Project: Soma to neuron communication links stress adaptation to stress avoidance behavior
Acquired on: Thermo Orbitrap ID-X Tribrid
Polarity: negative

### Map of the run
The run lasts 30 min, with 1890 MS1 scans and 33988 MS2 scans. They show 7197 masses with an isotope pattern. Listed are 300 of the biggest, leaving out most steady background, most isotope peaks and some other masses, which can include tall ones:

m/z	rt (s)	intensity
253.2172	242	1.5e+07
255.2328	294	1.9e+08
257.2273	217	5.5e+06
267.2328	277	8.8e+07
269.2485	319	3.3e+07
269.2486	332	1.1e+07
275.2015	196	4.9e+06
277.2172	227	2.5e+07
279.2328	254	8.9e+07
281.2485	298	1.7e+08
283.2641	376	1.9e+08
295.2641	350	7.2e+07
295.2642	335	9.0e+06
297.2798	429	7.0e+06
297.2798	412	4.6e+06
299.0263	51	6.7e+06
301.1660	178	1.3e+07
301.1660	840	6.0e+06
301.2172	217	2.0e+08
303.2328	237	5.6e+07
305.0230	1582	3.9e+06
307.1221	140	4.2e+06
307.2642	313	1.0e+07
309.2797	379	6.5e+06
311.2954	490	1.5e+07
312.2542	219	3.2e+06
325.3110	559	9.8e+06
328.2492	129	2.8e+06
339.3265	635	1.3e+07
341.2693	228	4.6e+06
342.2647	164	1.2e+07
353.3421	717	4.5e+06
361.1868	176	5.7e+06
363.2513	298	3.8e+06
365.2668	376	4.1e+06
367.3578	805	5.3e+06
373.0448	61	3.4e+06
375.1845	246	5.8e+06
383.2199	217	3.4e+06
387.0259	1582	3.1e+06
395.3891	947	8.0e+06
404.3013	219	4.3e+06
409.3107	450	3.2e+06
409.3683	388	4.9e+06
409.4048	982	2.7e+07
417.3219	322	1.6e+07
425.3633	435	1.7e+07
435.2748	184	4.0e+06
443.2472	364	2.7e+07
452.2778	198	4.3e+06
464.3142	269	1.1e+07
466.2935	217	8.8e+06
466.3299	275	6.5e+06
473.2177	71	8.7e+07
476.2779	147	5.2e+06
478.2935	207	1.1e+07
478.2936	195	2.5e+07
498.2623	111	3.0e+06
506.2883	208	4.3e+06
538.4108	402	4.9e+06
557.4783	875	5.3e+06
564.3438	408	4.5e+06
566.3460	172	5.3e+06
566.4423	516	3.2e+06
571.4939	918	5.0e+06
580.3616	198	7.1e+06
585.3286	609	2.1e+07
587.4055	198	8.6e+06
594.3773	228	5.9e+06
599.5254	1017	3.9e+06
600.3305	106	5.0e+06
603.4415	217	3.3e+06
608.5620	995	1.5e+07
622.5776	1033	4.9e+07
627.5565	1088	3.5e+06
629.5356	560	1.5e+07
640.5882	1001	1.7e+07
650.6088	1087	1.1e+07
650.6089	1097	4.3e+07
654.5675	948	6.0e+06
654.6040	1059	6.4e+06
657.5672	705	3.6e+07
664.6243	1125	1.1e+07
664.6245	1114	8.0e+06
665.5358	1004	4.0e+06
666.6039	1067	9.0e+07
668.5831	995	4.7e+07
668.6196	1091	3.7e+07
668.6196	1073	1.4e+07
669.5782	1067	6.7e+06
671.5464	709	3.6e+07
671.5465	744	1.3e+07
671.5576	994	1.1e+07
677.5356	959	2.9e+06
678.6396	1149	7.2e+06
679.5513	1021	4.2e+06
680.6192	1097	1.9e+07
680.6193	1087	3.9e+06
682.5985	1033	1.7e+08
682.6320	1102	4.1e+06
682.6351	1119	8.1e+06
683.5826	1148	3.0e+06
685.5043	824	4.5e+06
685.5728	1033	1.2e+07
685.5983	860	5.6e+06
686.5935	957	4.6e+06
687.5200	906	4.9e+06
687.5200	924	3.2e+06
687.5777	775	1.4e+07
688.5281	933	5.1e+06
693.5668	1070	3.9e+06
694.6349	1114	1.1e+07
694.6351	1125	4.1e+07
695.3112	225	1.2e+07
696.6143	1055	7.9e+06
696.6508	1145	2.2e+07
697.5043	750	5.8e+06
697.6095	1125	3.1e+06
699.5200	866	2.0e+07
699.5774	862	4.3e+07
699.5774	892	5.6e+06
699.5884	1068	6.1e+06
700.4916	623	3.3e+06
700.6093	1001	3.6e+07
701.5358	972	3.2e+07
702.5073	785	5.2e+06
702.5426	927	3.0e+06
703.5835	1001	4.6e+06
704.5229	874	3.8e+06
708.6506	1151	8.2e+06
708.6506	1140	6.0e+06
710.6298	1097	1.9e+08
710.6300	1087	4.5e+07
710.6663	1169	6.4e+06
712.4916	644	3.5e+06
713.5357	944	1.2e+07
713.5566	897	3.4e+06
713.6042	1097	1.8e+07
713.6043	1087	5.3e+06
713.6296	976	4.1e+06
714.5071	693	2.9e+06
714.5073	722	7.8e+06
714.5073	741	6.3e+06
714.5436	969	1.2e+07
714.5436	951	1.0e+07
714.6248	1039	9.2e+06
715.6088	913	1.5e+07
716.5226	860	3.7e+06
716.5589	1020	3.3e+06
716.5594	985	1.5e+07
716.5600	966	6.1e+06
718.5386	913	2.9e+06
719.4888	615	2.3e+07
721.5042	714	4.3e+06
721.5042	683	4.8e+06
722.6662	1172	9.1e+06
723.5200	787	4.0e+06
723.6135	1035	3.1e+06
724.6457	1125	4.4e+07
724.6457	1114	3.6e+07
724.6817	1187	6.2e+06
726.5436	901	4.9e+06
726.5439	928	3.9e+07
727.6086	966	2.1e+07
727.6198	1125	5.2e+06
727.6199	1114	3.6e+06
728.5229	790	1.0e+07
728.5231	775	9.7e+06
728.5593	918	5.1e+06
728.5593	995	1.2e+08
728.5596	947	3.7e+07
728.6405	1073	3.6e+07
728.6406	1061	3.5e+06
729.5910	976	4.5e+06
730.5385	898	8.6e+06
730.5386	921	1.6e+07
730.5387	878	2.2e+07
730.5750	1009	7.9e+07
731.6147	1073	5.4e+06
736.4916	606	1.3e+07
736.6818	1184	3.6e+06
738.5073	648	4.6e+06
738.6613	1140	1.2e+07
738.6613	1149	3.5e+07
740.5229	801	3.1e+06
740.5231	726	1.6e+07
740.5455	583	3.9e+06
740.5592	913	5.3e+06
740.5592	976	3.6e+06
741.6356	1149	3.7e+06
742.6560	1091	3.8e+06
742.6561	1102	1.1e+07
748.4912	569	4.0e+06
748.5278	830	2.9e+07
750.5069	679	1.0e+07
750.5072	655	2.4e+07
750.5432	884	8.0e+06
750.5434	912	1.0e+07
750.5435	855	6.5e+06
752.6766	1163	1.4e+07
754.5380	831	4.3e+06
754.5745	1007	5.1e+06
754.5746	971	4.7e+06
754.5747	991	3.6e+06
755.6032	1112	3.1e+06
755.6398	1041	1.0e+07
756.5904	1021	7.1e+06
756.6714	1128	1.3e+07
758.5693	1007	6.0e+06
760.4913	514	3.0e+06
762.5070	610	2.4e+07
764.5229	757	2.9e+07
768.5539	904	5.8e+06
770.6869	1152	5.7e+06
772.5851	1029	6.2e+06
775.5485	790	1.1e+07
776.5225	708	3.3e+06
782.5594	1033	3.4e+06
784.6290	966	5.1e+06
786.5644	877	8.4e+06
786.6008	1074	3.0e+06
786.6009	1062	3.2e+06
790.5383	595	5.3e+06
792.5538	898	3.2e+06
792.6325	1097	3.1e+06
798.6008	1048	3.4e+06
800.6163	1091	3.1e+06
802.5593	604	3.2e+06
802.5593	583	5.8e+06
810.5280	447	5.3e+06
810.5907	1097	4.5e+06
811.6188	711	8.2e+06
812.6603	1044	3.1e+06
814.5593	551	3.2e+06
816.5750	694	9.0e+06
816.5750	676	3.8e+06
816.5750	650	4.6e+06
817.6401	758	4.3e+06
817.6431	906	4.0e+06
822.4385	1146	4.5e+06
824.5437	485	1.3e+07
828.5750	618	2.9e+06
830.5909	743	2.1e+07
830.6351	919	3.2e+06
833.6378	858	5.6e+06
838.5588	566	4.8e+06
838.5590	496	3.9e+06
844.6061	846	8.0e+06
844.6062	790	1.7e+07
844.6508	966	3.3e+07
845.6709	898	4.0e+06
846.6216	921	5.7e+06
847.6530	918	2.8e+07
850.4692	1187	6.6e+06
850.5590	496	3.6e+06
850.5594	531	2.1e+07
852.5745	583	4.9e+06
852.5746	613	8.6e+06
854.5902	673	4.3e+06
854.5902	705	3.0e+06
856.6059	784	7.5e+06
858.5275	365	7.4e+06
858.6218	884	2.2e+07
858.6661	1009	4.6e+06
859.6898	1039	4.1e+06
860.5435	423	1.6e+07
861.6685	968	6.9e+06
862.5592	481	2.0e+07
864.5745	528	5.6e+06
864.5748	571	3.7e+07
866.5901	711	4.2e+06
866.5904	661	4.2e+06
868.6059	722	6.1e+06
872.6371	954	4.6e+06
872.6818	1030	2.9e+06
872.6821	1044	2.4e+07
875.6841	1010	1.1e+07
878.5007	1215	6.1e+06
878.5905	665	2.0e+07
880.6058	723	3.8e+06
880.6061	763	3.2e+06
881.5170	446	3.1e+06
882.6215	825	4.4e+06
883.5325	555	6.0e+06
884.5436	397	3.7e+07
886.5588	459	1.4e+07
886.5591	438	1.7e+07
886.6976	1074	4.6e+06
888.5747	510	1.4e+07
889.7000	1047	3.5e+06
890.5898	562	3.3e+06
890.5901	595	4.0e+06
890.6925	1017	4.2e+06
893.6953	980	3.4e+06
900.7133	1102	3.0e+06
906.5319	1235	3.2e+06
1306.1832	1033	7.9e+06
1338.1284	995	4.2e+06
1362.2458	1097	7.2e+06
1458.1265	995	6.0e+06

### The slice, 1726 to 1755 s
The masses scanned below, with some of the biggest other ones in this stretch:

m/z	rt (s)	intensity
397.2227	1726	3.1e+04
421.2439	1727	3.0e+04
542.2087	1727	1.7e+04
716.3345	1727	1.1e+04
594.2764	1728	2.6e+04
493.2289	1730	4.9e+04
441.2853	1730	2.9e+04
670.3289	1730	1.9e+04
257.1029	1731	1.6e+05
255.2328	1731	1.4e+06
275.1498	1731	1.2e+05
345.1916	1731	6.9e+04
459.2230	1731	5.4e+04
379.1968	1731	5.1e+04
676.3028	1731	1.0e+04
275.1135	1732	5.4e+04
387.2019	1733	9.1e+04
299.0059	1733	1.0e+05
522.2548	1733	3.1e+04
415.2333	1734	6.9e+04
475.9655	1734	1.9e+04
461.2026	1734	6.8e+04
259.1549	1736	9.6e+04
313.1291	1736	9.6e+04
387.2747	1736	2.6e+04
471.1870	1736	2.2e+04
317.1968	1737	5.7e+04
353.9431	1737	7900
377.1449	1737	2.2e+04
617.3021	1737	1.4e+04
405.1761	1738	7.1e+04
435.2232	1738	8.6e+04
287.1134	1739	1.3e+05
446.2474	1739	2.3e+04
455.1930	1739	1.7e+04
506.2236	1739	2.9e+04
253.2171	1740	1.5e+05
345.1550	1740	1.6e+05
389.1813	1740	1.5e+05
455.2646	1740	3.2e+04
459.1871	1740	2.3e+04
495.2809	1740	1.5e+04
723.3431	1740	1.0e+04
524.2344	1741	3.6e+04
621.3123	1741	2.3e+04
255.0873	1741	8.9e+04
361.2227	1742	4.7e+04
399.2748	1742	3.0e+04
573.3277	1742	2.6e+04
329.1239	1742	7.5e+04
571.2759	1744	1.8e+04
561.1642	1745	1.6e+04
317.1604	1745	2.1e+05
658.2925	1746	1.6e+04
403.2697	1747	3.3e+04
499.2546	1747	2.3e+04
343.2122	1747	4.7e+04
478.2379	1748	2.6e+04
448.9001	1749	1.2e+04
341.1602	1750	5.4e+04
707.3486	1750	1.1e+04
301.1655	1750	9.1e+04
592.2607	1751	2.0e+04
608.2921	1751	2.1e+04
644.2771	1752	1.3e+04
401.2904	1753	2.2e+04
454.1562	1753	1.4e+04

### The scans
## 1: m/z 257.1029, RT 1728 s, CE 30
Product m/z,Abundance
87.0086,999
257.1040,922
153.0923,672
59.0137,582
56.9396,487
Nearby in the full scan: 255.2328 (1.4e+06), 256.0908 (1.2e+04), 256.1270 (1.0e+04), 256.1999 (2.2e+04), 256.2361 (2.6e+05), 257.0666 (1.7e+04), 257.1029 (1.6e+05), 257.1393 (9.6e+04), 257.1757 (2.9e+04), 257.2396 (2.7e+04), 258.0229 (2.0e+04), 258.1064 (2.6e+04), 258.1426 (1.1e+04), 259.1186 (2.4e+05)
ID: Composition C12H17O6-; not identified further. Confidence 0.94.
Peaks:
- 59.0137 = C2H3O2-
- 87.0086 = C3H3O3-
- 153.0923 = C9H13O2-
- 257.1040 = C12H17O6- (precursor)

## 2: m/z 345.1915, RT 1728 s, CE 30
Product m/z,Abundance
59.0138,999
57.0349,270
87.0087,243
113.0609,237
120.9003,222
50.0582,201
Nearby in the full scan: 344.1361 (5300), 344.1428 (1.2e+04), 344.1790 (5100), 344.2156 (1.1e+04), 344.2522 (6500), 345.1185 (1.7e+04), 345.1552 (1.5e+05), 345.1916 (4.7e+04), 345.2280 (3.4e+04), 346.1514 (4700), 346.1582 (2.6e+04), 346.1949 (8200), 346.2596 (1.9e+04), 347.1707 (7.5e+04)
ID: Composition C17H29O7-; not identified further. Confidence 0.98.
Peaks:
- 57.0349 = C3H5O-
- 59.0138 = C2H3O2-
- 87.0087 = C3H3O3-
- 113.0609 = C6H9O2-

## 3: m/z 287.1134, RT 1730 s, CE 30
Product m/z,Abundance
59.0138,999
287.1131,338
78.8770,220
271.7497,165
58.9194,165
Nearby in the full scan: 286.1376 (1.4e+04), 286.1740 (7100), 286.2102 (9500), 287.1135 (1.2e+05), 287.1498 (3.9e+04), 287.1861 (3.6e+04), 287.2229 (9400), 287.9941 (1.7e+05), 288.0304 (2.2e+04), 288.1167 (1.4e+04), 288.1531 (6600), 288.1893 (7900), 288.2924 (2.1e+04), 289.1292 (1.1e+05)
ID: Ion formula probably C13H19O7-. Confidence 0.77.
Peaks:
- 59.0138 = C2H3O2-
- 287.1131 = C13H19O7- (precursor)

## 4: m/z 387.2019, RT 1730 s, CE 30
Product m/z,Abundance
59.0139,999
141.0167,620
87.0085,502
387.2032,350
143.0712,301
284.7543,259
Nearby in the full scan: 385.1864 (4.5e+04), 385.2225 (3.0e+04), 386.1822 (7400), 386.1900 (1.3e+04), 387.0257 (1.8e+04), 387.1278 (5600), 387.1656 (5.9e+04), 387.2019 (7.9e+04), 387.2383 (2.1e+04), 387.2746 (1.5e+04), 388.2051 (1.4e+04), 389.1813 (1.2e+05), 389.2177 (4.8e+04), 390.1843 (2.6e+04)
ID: Ion formula probably C19H31O8-. Confidence 0.57. The spectrum may be mixed.
Peaks:
- 59.0139 = C2H3O2-
- 87.0085 = C3H3O3-
- 143.0712 = C7H11O3-
- 387.2032 = C19H31O8- (precursor)

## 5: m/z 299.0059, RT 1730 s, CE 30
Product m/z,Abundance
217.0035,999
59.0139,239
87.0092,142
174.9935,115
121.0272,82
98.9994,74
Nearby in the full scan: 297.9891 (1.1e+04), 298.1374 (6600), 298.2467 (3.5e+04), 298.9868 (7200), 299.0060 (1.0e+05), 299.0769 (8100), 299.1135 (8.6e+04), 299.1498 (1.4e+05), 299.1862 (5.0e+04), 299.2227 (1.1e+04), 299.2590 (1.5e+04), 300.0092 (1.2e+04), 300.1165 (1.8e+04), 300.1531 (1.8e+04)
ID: Not annotated. The spectrum may be mixed.

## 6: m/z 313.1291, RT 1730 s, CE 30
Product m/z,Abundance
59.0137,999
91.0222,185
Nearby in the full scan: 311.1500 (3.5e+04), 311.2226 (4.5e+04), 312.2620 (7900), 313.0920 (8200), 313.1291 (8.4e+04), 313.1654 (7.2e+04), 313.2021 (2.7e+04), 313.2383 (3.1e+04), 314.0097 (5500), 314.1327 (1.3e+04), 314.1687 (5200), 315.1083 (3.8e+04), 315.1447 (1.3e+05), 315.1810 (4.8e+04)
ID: Ion formula probably C15H21O7-. This scan alone may not settle the call. Confidence 0.83. The spectrum may be mixed.
Peaks:
- 59.0137 = C2H3O2-

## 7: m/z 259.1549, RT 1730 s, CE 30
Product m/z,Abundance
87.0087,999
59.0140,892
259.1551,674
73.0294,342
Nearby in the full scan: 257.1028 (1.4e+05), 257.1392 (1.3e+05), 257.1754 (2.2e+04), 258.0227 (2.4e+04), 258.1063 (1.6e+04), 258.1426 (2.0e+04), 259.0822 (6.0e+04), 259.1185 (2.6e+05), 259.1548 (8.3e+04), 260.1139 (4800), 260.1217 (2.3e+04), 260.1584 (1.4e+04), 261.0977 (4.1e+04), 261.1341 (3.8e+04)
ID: Composition C13H23O5-; not identified further. Confidence 0.99.
Peaks:
- 59.0140 = C2H3O2-
- 73.0294 = C3H5O2-
- 87.0087 = C3H3O3-
- 259.1551 = C13H23O5- (precursor)

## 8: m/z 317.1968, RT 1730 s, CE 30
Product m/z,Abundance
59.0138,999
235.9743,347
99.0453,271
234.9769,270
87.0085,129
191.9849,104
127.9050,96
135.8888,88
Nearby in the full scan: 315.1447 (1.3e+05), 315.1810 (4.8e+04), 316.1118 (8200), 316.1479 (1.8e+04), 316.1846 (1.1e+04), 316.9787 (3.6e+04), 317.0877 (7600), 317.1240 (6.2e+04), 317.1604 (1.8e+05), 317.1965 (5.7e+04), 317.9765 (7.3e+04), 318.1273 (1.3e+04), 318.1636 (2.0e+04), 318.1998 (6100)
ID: Ion formula probably C16H29O6-. Confidence 0.61. The spectrum may be mixed.
Peaks:
- 59.0138 = C2H3O2-
- 87.0085 = C3H3O3-
- 99.0453 = C5H7O2-

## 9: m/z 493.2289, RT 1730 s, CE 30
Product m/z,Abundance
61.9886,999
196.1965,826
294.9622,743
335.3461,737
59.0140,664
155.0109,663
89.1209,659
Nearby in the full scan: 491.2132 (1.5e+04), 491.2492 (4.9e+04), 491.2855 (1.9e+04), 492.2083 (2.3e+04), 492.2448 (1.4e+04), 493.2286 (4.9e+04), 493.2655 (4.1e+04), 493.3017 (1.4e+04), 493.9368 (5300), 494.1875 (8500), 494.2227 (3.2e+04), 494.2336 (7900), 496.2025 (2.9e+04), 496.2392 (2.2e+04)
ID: Composition C22H37O12-; not identified further. This ion alone may not settle the call. Much of the strong signal is not assigned to this ion. The spectrum may be mixed.

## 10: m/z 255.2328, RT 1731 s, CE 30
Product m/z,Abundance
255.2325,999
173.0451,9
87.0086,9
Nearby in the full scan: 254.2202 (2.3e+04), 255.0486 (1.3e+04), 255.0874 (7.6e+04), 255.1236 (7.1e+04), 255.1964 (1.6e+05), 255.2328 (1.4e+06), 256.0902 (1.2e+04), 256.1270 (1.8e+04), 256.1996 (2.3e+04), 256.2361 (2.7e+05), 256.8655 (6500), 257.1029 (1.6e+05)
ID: Ion formula probably C16H31O2-. This scan alone may not settle the call.

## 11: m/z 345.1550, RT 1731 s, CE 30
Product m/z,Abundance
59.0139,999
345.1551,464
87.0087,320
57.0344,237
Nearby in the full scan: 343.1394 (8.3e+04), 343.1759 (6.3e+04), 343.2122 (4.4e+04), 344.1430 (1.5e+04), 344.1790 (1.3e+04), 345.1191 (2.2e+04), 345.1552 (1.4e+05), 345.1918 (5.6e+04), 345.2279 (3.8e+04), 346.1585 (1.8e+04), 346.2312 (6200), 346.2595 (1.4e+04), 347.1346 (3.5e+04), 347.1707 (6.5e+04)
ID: Composition C16H25O8-; not identified further. Confidence 0.97.
Peaks:
- 57.0344 = C3H5O-
- 59.0139 = C2H3O2-
- 87.0087 = C3H3O3-
- 345.1551 = C16H25O8- (precursor)

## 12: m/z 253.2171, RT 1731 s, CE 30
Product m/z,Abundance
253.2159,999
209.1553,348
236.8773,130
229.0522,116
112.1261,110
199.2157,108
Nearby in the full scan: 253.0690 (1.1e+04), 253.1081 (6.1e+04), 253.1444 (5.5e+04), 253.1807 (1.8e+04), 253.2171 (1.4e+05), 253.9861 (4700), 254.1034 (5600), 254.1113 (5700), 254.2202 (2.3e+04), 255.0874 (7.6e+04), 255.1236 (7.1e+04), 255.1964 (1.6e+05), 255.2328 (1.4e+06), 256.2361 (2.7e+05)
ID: Likely formula C16H30O2 ([M-H]-, ion C16H29O2-). Confidence 0.73. The spectrum may be mixed.
Peaks:
- 209.1553 = C13H21O2-
- 253.2159 = C16H29O2- (precursor)

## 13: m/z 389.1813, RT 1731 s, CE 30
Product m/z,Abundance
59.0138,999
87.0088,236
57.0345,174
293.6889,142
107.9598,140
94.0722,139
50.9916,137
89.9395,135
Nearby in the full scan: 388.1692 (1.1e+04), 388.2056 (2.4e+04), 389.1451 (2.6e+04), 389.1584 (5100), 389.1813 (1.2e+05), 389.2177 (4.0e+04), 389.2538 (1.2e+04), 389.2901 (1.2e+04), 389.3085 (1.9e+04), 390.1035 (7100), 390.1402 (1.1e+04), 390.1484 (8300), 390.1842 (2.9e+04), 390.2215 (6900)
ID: Composition C18H29O9-; not identified further. Confidence 0.99.
Peaks:
- 57.0345 = C3H5O-
- 59.0138 = C2H3O2-
- 87.0088 = C3H3O3-

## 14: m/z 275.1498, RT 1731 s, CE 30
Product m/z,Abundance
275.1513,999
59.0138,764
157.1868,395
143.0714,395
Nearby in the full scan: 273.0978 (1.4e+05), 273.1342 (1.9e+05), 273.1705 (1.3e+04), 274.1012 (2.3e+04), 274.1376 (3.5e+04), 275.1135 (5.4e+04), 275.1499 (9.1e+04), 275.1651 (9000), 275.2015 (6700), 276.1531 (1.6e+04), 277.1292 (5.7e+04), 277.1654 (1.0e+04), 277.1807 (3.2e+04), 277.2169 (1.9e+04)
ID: Composition C13H23O6-; not identified further. Confidence 0.91.
Peaks:
- 59.0138 = C2H3O2-
- 143.0714 = C7H11O3-
- 275.1513 = C13H23O6- (precursor)

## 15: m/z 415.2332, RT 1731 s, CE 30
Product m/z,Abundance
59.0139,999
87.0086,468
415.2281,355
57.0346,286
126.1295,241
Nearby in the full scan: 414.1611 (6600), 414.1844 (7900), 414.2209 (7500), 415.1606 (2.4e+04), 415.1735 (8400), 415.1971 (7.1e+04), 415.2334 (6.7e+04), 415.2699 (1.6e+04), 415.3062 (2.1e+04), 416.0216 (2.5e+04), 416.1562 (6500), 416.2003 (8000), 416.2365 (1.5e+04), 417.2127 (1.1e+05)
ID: Composition C21H35O8-; not identified further. Confidence 0.99.
Peaks:
- 57.0346 = C3H5O-
- 59.0139 = C2H3O2-
- 87.0086 = C3H3O3-

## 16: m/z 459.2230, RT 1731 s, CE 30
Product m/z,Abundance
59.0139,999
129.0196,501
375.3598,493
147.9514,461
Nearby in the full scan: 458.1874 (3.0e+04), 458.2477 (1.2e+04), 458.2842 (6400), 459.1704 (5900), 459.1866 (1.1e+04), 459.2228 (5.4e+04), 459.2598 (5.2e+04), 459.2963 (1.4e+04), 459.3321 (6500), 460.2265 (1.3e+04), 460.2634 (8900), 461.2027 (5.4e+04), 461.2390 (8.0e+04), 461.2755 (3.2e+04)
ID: Ion formula probably C22H35O10-. Confidence 0.64. The spectrum may be mixed.
Peaks:
- 59.0139 = C2H3O2-
- 129.0196 = C5H5O4-

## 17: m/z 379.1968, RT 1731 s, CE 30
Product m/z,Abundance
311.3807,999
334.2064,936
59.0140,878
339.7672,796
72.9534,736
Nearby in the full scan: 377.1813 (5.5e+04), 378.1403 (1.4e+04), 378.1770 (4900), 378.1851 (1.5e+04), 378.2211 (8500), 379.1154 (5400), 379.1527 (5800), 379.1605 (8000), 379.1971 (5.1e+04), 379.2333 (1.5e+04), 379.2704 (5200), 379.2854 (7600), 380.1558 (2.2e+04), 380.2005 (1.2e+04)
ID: Ion formula probably C17H31O9-. This scan alone may not settle the call. Much of the strong signal is not assigned to this ion.

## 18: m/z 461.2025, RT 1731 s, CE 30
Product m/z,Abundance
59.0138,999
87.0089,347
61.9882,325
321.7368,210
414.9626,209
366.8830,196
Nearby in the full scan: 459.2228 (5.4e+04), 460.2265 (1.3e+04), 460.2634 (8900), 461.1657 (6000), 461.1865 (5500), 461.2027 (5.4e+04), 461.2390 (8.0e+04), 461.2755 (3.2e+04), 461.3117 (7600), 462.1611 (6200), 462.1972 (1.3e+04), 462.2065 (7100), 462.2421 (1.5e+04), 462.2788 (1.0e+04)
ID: Composition C21H33O11-; not identified further. This scan alone may not settle the call. Confidence 0.92. The spectrum may be mixed.
Peaks:
- 59.0138 = C2H3O2-
- 87.0089 = C3H3O3-

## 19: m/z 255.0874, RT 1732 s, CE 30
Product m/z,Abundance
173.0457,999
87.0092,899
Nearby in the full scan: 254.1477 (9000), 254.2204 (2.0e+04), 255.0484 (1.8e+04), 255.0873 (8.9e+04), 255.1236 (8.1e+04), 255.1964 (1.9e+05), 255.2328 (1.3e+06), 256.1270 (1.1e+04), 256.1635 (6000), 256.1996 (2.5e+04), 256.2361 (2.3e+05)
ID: Composition C12H15O6-; not identified further. Confidence 0.97.
Peaks:
- 87.0092 = C3H3O3-
- 173.0457 = C7H9O5-

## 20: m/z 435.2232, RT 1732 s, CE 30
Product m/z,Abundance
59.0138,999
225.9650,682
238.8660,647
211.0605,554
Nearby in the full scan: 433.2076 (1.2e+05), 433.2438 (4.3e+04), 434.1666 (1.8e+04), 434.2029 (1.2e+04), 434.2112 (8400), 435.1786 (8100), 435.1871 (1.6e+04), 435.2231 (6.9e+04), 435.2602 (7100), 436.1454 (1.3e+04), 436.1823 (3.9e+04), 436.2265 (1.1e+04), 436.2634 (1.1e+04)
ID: Composition C20H35O10-; not identified further. This ion alone may not settle the call. Confidence 0.93.
Peaks:
- 59.0138 = C2H3O2-
- 211.0605 = C10H11O5-

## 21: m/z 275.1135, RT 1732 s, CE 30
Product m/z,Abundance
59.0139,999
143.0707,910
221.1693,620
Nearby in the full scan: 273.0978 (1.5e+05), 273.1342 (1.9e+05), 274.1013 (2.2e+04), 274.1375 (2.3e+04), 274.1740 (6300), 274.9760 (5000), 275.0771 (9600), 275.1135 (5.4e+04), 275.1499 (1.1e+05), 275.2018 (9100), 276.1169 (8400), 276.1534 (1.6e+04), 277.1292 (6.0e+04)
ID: Composition C12H19O7-; not identified further. Confidence 0.90.
Peaks:
- 59.0139 = C2H3O2-
- 143.0707 = C7H11O3-

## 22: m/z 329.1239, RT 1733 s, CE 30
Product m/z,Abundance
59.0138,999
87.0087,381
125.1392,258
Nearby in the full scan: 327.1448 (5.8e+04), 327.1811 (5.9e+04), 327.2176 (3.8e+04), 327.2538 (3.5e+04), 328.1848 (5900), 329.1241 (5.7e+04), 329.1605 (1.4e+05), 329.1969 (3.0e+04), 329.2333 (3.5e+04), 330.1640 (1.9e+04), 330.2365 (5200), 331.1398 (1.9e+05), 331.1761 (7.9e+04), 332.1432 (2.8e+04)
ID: Composition C15H21O8-; not identified further. Confidence 0.90.
Peaks:
- 59.0138 = C2H3O2-
- 87.0087 = C3H3O3-

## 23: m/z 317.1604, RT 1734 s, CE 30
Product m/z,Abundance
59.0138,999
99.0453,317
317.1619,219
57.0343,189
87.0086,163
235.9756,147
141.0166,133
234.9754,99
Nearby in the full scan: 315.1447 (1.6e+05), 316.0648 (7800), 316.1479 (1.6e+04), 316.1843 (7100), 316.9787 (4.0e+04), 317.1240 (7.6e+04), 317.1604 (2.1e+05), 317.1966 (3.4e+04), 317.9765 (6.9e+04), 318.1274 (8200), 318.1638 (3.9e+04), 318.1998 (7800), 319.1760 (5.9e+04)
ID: Composition C15H25O7-; not identified further. Confidence 0.92.
Peaks:
- 57.0343 = C3H5O-
- 59.0138 = C2H3O2-
- 87.0086 = C3H3O3-
- 99.0453 = C5H7O2-
- 317.1619 = C15H25O7- (precursor)

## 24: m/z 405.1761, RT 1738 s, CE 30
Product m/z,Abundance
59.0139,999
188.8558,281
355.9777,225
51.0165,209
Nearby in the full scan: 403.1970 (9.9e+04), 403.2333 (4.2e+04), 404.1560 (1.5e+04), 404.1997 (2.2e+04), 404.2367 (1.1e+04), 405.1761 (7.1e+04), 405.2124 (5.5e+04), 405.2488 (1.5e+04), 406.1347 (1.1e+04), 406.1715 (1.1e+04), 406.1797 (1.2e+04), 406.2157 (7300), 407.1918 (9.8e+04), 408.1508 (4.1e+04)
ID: Composition C18H29O10-; not identified further. Confidence 0.95.
Peaks:
- 59.0139 = C2H3O2-

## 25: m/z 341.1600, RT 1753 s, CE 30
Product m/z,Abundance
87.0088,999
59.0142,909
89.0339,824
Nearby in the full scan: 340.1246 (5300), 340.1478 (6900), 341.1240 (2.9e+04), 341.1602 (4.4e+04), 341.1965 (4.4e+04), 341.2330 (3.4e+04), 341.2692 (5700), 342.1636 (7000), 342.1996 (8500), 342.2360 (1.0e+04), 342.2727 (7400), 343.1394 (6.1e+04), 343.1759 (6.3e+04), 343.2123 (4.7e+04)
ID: Composition C17H25O7-; not identified further. Confidence 0.90.
Peaks:
- 59.0142 = C2H3O2-
- 87.0088 = C3H3O3-

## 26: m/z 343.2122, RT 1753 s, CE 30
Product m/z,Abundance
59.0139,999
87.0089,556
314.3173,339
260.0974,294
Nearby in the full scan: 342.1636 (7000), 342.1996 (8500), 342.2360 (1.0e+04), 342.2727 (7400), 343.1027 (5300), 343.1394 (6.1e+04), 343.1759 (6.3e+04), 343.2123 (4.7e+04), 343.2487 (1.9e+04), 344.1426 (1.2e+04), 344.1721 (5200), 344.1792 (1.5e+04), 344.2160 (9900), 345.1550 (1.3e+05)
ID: Composition C18H31O6-; not identified further. Confidence 0.98.
Peaks:
- 59.0139 = C2H3O2-
- 87.0089 = C3H3O3-

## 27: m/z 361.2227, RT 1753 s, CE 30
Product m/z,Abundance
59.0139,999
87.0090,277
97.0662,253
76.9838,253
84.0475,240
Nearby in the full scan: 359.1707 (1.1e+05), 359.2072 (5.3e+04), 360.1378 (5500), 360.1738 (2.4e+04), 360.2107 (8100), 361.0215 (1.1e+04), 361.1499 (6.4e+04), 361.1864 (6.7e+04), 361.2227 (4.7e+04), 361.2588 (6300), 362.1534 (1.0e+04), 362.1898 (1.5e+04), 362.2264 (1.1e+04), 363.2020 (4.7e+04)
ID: Composition C18H33O7-; not identified further. Confidence 0.98.
Peaks:
- 59.0139 = C2H3O2-
- 87.0090 = C3H3O3-
- 97.0662 = C6H9O-

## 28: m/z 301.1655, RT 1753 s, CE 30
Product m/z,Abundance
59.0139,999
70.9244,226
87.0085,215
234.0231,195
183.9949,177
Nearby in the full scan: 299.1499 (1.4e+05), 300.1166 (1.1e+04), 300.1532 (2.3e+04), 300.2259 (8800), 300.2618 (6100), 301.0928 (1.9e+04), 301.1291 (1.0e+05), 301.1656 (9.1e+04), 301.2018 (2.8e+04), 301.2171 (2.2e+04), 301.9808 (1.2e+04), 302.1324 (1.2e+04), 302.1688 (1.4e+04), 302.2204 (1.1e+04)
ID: Composition C15H25O6-; not identified further. Confidence 0.99.
Peaks:
- 59.0139 = C2H3O2-
- 87.0085 = C3H3O3-

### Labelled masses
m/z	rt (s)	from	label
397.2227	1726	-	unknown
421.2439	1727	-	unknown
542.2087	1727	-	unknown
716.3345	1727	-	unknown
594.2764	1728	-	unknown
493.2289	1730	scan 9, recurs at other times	probably C22H37O12- (the spectrum may be mixed) (perhaps background, or a peak's tail)
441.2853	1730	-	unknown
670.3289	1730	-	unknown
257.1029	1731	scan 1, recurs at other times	C12H17O6- (perhaps background, or a peak's tail)
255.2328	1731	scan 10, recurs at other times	tentatively C16H31O2- (perhaps background, or a peak's tail)
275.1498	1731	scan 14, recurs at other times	C13H23O6- (perhaps background, or a peak's tail)
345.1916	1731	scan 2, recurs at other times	C17H29O7- (perhaps background, or a peak's tail)
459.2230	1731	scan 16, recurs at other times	tentatively C22H35O10- (the spectrum may be mixed) (perhaps background, or a peak's tail)
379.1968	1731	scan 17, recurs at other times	tentatively C17H31O9- (the spectrum may be mixed) (perhaps background, or a peak's tail)
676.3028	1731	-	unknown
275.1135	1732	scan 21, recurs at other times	C12H19O7- (perhaps background, or a peak's tail)
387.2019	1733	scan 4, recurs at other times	tentatively C19H31O8- (the spectrum may be mixed) (perhaps background, or a peak's tail)
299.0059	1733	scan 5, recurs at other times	unknown (perhaps background, or a peak's tail)
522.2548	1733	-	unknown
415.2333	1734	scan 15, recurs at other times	C21H35O8- (perhaps background, or a peak's tail)
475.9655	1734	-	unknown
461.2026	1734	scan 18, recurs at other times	probably C21H33O11- (the spectrum may be mixed) (perhaps background, or a peak's tail)
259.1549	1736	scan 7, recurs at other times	C13H23O5- (perhaps background, or a peak's tail)
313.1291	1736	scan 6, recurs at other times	tentatively C15H21O7- (the spectrum may be mixed) (perhaps background, or a peak's tail)
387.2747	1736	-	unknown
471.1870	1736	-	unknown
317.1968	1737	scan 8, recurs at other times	tentatively C16H29O6- (the spectrum may be mixed) (perhaps background, or a peak's tail)
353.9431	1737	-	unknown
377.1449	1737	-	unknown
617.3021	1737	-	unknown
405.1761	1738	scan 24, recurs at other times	C18H29O10- (perhaps background, or a peak's tail)
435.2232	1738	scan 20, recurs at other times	probably C20H35O10- (perhaps background, or a peak's tail)
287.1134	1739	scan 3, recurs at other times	tentatively C13H19O7- (perhaps background, or a peak's tail)
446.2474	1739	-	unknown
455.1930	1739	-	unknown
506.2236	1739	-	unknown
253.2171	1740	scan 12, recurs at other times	probably C16H30O2 [M-H]- (the spectrum may be mixed) (perhaps background, or a peak's tail)
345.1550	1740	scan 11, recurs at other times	C16H25O8- (perhaps background, or a peak's tail)
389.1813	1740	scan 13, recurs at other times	C18H29O9- (perhaps background, or a peak's tail)
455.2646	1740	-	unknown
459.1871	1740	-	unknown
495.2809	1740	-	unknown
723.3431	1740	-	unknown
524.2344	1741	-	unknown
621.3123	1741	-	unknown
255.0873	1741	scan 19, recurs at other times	C12H15O6- (perhaps background, or a peak's tail)
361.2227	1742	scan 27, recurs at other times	C18H33O7- (perhaps background, or a peak's tail)
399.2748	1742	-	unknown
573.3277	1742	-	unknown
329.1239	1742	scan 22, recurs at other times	C15H21O8- (perhaps background, or a peak's tail)
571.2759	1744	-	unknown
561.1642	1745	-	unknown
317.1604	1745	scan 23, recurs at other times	C15H25O7- (perhaps background, or a peak's tail)
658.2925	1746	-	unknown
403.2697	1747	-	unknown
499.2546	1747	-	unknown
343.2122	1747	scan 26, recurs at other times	C18H31O6- (perhaps background, or a peak's tail)
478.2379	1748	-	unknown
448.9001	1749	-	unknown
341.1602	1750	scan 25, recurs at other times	C17H25O7- (perhaps background, or a peak's tail)
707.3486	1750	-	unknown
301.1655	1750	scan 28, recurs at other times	C15H25O6- (perhaps background, or a peak's tail)
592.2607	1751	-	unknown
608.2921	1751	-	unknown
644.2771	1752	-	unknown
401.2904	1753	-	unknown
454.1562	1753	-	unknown